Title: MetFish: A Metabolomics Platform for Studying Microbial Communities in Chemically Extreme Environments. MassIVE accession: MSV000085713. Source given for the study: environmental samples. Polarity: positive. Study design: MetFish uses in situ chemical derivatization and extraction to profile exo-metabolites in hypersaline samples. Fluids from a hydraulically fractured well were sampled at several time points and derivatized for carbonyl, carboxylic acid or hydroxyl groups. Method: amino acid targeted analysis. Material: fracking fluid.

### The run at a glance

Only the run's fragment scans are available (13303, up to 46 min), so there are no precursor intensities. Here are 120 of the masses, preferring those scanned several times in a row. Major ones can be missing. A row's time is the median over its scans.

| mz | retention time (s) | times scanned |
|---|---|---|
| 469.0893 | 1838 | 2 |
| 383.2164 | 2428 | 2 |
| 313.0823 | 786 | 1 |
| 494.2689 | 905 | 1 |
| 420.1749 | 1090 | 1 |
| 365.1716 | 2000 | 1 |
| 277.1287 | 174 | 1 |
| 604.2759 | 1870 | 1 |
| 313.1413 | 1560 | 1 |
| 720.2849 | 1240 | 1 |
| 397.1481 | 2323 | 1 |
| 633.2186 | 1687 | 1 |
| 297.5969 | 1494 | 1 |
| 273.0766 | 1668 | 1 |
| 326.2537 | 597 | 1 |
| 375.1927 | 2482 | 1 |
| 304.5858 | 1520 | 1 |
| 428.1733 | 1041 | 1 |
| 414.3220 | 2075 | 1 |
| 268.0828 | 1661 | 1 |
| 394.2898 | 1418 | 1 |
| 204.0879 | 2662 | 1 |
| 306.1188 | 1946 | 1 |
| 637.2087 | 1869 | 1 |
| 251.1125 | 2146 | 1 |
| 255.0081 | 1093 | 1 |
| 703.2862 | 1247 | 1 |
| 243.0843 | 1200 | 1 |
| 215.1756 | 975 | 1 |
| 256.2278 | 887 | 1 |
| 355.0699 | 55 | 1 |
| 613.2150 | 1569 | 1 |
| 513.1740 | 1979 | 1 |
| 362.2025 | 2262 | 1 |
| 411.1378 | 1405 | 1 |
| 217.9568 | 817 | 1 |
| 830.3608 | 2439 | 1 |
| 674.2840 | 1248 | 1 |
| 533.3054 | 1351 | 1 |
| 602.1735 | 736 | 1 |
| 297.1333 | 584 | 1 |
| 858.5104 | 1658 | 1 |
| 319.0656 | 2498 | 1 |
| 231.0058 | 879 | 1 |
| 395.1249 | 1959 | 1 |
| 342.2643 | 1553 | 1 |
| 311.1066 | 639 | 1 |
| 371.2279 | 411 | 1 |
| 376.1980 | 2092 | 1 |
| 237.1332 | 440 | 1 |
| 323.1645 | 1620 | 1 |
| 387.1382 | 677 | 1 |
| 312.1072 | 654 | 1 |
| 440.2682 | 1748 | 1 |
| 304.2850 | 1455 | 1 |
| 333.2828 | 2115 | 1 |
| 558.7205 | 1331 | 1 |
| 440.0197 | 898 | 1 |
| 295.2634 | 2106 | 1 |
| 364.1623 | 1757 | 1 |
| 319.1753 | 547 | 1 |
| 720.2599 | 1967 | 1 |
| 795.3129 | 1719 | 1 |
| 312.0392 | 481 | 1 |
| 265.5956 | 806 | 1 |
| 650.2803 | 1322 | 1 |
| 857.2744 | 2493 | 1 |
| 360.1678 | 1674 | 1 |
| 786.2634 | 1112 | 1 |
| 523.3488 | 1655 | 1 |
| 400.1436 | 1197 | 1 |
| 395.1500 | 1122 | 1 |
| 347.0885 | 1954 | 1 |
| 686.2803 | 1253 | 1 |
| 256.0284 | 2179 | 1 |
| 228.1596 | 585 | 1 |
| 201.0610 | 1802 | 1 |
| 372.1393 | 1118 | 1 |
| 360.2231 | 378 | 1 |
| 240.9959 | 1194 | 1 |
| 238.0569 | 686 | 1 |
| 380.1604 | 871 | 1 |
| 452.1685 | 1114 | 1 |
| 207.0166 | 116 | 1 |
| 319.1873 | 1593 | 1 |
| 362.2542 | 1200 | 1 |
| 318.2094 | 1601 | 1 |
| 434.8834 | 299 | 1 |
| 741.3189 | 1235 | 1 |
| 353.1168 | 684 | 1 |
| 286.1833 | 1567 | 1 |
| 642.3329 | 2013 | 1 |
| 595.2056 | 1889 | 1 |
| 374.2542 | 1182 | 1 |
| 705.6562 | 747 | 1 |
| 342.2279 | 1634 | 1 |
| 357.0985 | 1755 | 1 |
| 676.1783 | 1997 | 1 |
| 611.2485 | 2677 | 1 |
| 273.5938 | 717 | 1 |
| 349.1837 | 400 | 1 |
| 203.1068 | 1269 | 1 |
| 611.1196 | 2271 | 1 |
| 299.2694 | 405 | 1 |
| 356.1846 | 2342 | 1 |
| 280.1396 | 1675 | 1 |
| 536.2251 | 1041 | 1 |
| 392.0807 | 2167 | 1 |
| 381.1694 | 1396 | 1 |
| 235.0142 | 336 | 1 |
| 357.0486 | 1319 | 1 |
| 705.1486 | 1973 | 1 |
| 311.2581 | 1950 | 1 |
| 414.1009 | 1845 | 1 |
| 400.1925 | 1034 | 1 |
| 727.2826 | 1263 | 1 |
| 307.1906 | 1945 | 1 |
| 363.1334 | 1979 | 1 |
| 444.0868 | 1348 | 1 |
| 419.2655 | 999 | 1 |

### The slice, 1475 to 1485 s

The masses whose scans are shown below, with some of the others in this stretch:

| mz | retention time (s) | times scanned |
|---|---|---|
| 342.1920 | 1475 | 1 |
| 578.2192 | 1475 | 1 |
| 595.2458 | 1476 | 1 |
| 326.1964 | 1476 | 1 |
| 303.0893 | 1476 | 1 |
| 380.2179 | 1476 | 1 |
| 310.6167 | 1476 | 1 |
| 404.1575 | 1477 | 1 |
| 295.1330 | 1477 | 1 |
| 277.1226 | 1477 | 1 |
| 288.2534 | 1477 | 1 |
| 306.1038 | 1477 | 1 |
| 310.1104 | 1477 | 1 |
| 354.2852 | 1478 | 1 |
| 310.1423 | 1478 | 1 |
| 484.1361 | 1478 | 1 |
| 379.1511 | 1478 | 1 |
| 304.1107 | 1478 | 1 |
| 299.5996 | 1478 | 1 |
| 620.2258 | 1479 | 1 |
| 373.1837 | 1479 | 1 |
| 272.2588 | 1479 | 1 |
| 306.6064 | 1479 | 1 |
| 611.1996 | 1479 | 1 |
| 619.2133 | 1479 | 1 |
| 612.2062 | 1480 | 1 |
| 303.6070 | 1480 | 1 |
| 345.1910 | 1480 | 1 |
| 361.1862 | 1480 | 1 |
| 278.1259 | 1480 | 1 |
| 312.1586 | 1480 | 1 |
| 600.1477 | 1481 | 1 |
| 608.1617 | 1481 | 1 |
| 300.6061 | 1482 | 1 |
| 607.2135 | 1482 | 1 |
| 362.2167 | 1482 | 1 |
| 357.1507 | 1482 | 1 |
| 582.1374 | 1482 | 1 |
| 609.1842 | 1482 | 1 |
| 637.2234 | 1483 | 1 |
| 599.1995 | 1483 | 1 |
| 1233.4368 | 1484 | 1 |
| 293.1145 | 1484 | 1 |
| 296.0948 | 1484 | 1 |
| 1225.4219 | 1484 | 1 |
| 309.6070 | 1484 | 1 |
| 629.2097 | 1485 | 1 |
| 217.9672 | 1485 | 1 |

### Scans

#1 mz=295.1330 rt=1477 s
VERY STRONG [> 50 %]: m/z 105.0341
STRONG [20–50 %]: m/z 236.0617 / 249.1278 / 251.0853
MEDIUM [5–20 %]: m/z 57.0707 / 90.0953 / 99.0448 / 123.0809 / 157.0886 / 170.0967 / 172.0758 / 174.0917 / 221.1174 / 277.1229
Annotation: C19H19O3+; most likely C19H18O3 as [M+H]+. No structure assigned. (p = 0.81).
Annotated peaks:
- 277.1229 = C19H17O2+ loss of H2O
- 249.1278 = C18H17O+ loss of CH2O2
- 123.0809 = C8H11O+ loss of C11H8O2
- 105.0341 = C7H5O+ loss of C12H14O2
- 99.0448 = C5H7O2+ loss of C14H12O
- 57.0707 = C4H9+

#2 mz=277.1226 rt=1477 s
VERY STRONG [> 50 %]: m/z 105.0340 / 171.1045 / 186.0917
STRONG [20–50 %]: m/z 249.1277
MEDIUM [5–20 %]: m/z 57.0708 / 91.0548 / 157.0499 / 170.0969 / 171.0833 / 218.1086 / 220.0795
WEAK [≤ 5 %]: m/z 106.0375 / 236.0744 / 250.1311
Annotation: Appears at about the same time as scan 1, and together they fit one molecule, C19H18O3, as [M+H]+ there and [M+H-H2O]+ here. So this ion is probably C19H17O2+.

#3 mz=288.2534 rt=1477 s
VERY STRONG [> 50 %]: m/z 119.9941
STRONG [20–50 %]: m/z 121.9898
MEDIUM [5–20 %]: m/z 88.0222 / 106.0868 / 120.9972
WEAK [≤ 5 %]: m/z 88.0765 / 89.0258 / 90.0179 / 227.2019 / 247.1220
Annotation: Best ion formula, uncertain: C16H34NO3+. Some main peaks are unassigned, so the spectrum may be mixed.

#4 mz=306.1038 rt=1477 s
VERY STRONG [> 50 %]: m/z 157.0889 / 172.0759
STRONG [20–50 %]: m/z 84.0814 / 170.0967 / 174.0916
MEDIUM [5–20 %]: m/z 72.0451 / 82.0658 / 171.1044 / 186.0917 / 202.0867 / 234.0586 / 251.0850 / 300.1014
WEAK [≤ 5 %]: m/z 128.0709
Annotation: By mass alone: 84.0814 C5H10N+, 82.0658 C5H8N+, 72.0451 C3H6NO+. No formula scored well. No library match.

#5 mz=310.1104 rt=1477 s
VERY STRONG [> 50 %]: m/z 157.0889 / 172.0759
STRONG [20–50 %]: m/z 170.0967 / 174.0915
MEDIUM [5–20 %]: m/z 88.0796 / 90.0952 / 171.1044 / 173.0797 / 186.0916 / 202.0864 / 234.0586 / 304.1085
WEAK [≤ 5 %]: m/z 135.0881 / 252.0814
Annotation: Likely calcium adduct ion: CaC15H21NO2Na+. (p = 0.53)

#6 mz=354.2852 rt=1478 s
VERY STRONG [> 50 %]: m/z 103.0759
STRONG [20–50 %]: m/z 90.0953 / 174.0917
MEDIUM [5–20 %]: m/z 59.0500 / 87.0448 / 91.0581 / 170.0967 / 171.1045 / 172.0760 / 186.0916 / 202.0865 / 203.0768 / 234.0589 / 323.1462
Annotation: Ion formula C17H40NO6+; adduct and structure open. A better scan would help confirm this.

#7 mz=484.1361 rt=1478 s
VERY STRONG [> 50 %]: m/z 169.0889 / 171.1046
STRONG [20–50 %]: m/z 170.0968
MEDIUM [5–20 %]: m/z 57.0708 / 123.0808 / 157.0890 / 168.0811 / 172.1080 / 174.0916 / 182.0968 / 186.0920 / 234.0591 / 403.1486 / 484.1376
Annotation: Best ion formula, uncertain: C24H26N3O4S2+. (p = 0.57). Likely class: Naphthalenes.
Annotated peaks:
- 484.1376 = C24H26N3O4S2+ (precursor)
- 403.1486 = C24H23N2O2S+ loss of H3NO2S
- 234.0591 = C12H12NO2S+
- 186.0920 = C12H12NO+
- 169.0889 = C12H11N+•
- 157.0890 = C11H11N+•
- 123.0808 = C8H11O+
- 57.0708 = C4H9+

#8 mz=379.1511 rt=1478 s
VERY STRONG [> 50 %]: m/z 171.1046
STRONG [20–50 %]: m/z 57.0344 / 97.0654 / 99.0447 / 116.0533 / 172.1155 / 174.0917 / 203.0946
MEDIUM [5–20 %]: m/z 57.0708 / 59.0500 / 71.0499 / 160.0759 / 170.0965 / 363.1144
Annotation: By mass alone: 99.0447 C5H7O2+, 97.0654 C6H9O+, 71.0499 C4H7O+, 59.0500 C3H7O+, 57.0708 C4H9+, 57.0344 C3H5O+. Formula candidates: C19H27N2O2S2+ 0.25. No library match.

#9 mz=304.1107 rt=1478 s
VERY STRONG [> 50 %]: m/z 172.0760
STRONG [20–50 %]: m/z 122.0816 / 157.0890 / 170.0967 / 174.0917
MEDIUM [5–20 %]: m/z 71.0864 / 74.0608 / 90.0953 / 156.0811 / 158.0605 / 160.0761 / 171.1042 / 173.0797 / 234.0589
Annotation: By mass alone: 156.0811 C11H10N+, 122.0816 C4H12NO3+, 74.0608 C3H8NO+, 71.0864 C5H11+. No formula scored well. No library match.

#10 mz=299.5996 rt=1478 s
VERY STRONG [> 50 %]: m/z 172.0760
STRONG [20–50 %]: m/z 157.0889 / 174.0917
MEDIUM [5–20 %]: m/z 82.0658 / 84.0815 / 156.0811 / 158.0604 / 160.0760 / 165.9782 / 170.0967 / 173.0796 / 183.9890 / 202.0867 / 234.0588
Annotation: By mass alone: 84.0815 C5H10N+, 82.0658 C5H8N+. No formula scored well. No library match.

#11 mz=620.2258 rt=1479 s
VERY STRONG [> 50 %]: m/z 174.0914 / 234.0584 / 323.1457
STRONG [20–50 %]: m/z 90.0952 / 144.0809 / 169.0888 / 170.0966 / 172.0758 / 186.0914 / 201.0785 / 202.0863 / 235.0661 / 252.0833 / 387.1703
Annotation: C30H31FN7O7+ fits the precursor's mass; [M+H]+ of C30H30FN7O7. Structure not assigned.
Annotated peaks:
- 387.1703 = C16H24FN4O6+
- 235.0661 = C12H10FNO3+•
- 144.0809 = C10H10N+

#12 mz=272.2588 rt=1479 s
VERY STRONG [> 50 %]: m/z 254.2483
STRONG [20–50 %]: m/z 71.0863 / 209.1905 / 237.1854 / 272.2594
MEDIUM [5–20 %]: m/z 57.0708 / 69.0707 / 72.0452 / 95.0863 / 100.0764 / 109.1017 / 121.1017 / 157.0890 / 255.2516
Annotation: Ion formula C16H34NO2+; adduct and structure open. (p = 0.99).
Annotated peaks:
- 272.2594 = C16H34NO2+ (precursor)
- 254.2483 = C16H32NO+ loss of H2O
- 209.1905 = C14H25O+
- 121.1017 = C9H13+
- 109.1017 = C8H13+
- 95.0863 = C7H11+
- 71.0863 = C5H11+
- 69.0707 = C5H9+
- 57.0708 = C4H9+

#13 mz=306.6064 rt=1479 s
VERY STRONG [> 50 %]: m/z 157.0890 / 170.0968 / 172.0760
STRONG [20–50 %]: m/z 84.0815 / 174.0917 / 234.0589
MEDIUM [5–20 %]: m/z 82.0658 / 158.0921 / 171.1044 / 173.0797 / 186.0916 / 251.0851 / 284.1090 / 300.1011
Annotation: By mass alone: 84.0815 C5H10N+, 82.0658 C5H8N+. No formula scored well. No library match.

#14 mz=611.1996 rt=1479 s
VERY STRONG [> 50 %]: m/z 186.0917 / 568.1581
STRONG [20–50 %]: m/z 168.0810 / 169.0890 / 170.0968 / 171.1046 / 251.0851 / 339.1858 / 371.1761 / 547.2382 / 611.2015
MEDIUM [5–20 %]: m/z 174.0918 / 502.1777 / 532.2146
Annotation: No formula scored well. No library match.

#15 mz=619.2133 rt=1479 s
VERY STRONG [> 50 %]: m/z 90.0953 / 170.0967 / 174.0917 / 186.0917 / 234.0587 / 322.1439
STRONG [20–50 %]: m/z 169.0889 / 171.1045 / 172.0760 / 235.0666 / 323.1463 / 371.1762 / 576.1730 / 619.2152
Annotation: No formula scored well. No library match.

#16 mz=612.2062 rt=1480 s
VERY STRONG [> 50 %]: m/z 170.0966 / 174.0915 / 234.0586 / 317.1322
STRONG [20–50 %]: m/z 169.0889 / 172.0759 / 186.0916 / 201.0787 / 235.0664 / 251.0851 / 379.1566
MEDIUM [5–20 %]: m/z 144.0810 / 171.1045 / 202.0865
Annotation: By mass alone: 144.0810 C10H10N+. No formula scored well. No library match.

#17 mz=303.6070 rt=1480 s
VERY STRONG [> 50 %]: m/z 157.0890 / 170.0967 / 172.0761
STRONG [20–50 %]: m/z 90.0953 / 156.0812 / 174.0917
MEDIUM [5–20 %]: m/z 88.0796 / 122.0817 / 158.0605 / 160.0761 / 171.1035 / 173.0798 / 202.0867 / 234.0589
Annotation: No formula scored well. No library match.

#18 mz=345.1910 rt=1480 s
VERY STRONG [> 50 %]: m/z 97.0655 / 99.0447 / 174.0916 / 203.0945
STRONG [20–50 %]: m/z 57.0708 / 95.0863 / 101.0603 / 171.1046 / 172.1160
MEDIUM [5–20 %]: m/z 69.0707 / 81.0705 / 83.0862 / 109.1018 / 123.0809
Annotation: By mass alone: 123.0809 C8H11O+, 109.1018 C8H13+, 101.0603 C5H9O2+, 99.0447 C5H7O2+, 97.0655 C6H9O+, 95.0863 C7H11+, 83.0862 C6H11+, 81.0705 C6H9+, 69.0707 C5H9+, 57.0708 C4H9+. No formula scored well. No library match.

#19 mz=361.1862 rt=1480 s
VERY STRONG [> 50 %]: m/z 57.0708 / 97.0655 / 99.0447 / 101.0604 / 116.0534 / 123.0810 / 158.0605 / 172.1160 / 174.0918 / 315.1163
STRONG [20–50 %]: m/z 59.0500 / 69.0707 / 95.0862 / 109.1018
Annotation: Best ion formula, uncertain: C17H29O8+. (p = 0.64).
Annotated peaks:
- 123.0810 = C8H11O+
- 109.1018 = C8H13+
- 101.0604 = C5H9O2+
- 99.0447 = C5H7O2+
- 97.0655 = C6H9O+
- 95.0862 = C7H11+
- 69.0707 = C5H9+
- 59.0500 = C3H7O+
- 57.0708 = C4H9+

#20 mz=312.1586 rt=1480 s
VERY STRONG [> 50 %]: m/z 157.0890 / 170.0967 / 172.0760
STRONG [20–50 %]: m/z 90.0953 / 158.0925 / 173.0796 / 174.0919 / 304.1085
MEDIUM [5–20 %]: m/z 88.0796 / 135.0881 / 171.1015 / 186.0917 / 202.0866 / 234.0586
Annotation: Formula candidates: C19H22NO3+ 0.36. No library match.

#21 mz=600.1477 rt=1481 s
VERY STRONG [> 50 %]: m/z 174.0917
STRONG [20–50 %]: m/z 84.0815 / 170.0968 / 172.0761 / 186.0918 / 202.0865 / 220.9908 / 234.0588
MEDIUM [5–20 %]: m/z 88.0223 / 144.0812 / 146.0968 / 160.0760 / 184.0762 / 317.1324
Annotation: Ion C29H23FN7O5S+; neutral C29H22FN7O5S, RDBE 22; structure open.
Annotated peaks:
- 172.0761 = C11H10NO+
- 160.0760 = C10H10NO+
- 146.0968 = C10H12N+
- 144.0812 = C10H10N+
- 88.0223 = C3H6NS+
- 84.0815 = C5H10N+

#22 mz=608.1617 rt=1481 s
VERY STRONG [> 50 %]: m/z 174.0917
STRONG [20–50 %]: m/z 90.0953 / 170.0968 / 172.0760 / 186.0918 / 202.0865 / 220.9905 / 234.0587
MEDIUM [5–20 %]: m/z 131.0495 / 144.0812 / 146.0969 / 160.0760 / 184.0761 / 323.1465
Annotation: By mass alone: 146.0969 C10H12N+, 144.0812 C10H10N+. No formula scored well. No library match.

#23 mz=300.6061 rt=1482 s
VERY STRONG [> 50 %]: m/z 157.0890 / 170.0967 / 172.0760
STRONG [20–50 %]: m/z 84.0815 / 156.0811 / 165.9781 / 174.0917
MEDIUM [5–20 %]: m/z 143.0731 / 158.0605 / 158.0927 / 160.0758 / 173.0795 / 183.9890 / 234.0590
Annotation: By mass alone: 84.0815 C5H10N+. No formula scored well. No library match.

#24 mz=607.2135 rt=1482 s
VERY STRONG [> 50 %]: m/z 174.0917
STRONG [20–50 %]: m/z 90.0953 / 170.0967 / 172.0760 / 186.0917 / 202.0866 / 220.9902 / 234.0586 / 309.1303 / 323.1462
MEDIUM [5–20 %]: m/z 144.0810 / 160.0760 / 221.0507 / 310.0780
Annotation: By mass alone: 144.0810 C10H10N+. No formula scored well. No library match.

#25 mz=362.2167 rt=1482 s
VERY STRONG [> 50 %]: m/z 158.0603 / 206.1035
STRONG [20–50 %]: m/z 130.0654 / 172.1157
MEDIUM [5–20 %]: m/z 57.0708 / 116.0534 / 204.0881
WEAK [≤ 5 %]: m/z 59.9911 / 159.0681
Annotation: By mass alone: 130.0654 C9H8N+, 57.0708 C4H9+. No formula scored well. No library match.

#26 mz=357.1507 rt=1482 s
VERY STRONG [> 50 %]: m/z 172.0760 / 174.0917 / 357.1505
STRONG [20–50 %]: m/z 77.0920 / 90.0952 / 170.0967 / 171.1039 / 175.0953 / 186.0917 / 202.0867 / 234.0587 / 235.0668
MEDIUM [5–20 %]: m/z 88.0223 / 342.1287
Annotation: No formula scored well. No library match.

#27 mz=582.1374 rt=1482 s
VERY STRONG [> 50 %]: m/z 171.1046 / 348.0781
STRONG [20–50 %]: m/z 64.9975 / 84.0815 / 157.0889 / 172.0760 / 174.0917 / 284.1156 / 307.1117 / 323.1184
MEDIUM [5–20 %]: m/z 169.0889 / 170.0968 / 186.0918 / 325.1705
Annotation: By mass alone: 84.0815 C5H10N+. No formula scored well. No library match.

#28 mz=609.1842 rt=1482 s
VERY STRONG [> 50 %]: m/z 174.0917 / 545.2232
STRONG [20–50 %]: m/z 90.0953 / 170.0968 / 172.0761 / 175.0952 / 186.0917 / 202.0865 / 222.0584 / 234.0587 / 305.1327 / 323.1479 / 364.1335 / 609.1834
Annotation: No formula scored well. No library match.

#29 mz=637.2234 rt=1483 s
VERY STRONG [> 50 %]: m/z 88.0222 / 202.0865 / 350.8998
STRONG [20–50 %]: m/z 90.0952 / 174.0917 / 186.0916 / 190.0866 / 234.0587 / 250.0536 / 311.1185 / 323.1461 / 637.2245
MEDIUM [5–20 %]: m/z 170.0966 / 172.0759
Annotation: No formula scored well. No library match.

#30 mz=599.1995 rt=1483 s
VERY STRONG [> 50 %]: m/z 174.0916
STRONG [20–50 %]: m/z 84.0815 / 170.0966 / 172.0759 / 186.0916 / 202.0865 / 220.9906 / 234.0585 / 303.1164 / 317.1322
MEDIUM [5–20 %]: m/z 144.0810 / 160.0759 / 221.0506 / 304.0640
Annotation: By mass alone: 144.0810 C10H10N+, 84.0815 C5H10N+. No formula scored well. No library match.

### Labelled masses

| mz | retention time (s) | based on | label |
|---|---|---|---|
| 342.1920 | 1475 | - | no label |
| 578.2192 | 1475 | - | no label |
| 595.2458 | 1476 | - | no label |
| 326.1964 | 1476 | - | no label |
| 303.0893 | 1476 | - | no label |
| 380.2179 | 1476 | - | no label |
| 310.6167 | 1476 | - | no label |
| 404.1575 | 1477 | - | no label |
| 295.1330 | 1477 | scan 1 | probably C19H18O3 [M+H]+ |
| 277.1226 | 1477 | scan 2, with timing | probably [M+H-H2O]+ of the molecule that gives 295.1330 (C19H18O3) |
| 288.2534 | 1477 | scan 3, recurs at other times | tentatively C16H34NO3+ (the spectrum may be mixed) (perhaps background, or a peak's tail) |
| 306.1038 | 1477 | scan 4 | no label |
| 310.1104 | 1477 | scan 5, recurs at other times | probably a calcium adduct ion (perhaps background, or a peak's tail) |
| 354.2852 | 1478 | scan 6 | probably C17H40NO6+ |
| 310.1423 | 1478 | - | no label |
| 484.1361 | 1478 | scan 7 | tentatively C24H26N3O4S2+ |
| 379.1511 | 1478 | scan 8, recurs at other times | no label (perhaps background, or a peak's tail) |
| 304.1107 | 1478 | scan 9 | no label |
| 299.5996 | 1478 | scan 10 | no label |
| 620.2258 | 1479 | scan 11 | probably C30H30FN7O7 [M+H]+ |
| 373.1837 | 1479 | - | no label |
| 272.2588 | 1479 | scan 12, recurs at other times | C16H34NO2+ (perhaps background, or a peak's tail) |
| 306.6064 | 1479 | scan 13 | no label |
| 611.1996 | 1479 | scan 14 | no label |
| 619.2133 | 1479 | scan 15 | no label |
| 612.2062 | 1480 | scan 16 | no label |
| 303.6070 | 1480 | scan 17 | no label |
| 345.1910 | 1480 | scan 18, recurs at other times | no label (perhaps background, or a peak's tail) |
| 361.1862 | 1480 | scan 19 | tentatively C17H29O8+ |
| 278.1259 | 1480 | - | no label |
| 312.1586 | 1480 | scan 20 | no label |
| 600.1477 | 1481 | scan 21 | C29H23FN7O5S+ |
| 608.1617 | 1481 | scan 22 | no label |
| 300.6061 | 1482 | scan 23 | no label |
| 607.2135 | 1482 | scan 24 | no label |
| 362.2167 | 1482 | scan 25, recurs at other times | no label (perhaps background, or a peak's tail) |
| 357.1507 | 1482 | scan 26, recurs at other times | no label (perhaps background, or a peak's tail) |
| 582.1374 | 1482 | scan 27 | no label |
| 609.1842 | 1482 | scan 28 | no label |
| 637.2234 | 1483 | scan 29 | no label |
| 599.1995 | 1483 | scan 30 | no label |
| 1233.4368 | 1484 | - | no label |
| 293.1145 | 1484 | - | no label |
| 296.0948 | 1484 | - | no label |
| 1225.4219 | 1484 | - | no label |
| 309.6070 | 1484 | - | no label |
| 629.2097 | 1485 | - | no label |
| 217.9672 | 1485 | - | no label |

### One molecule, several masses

- At 1477 s, 2 masses probably come from one molecule, C19H18O3: 295.1330 [M+H]+ and 277.1226 [M+H-H2O]+.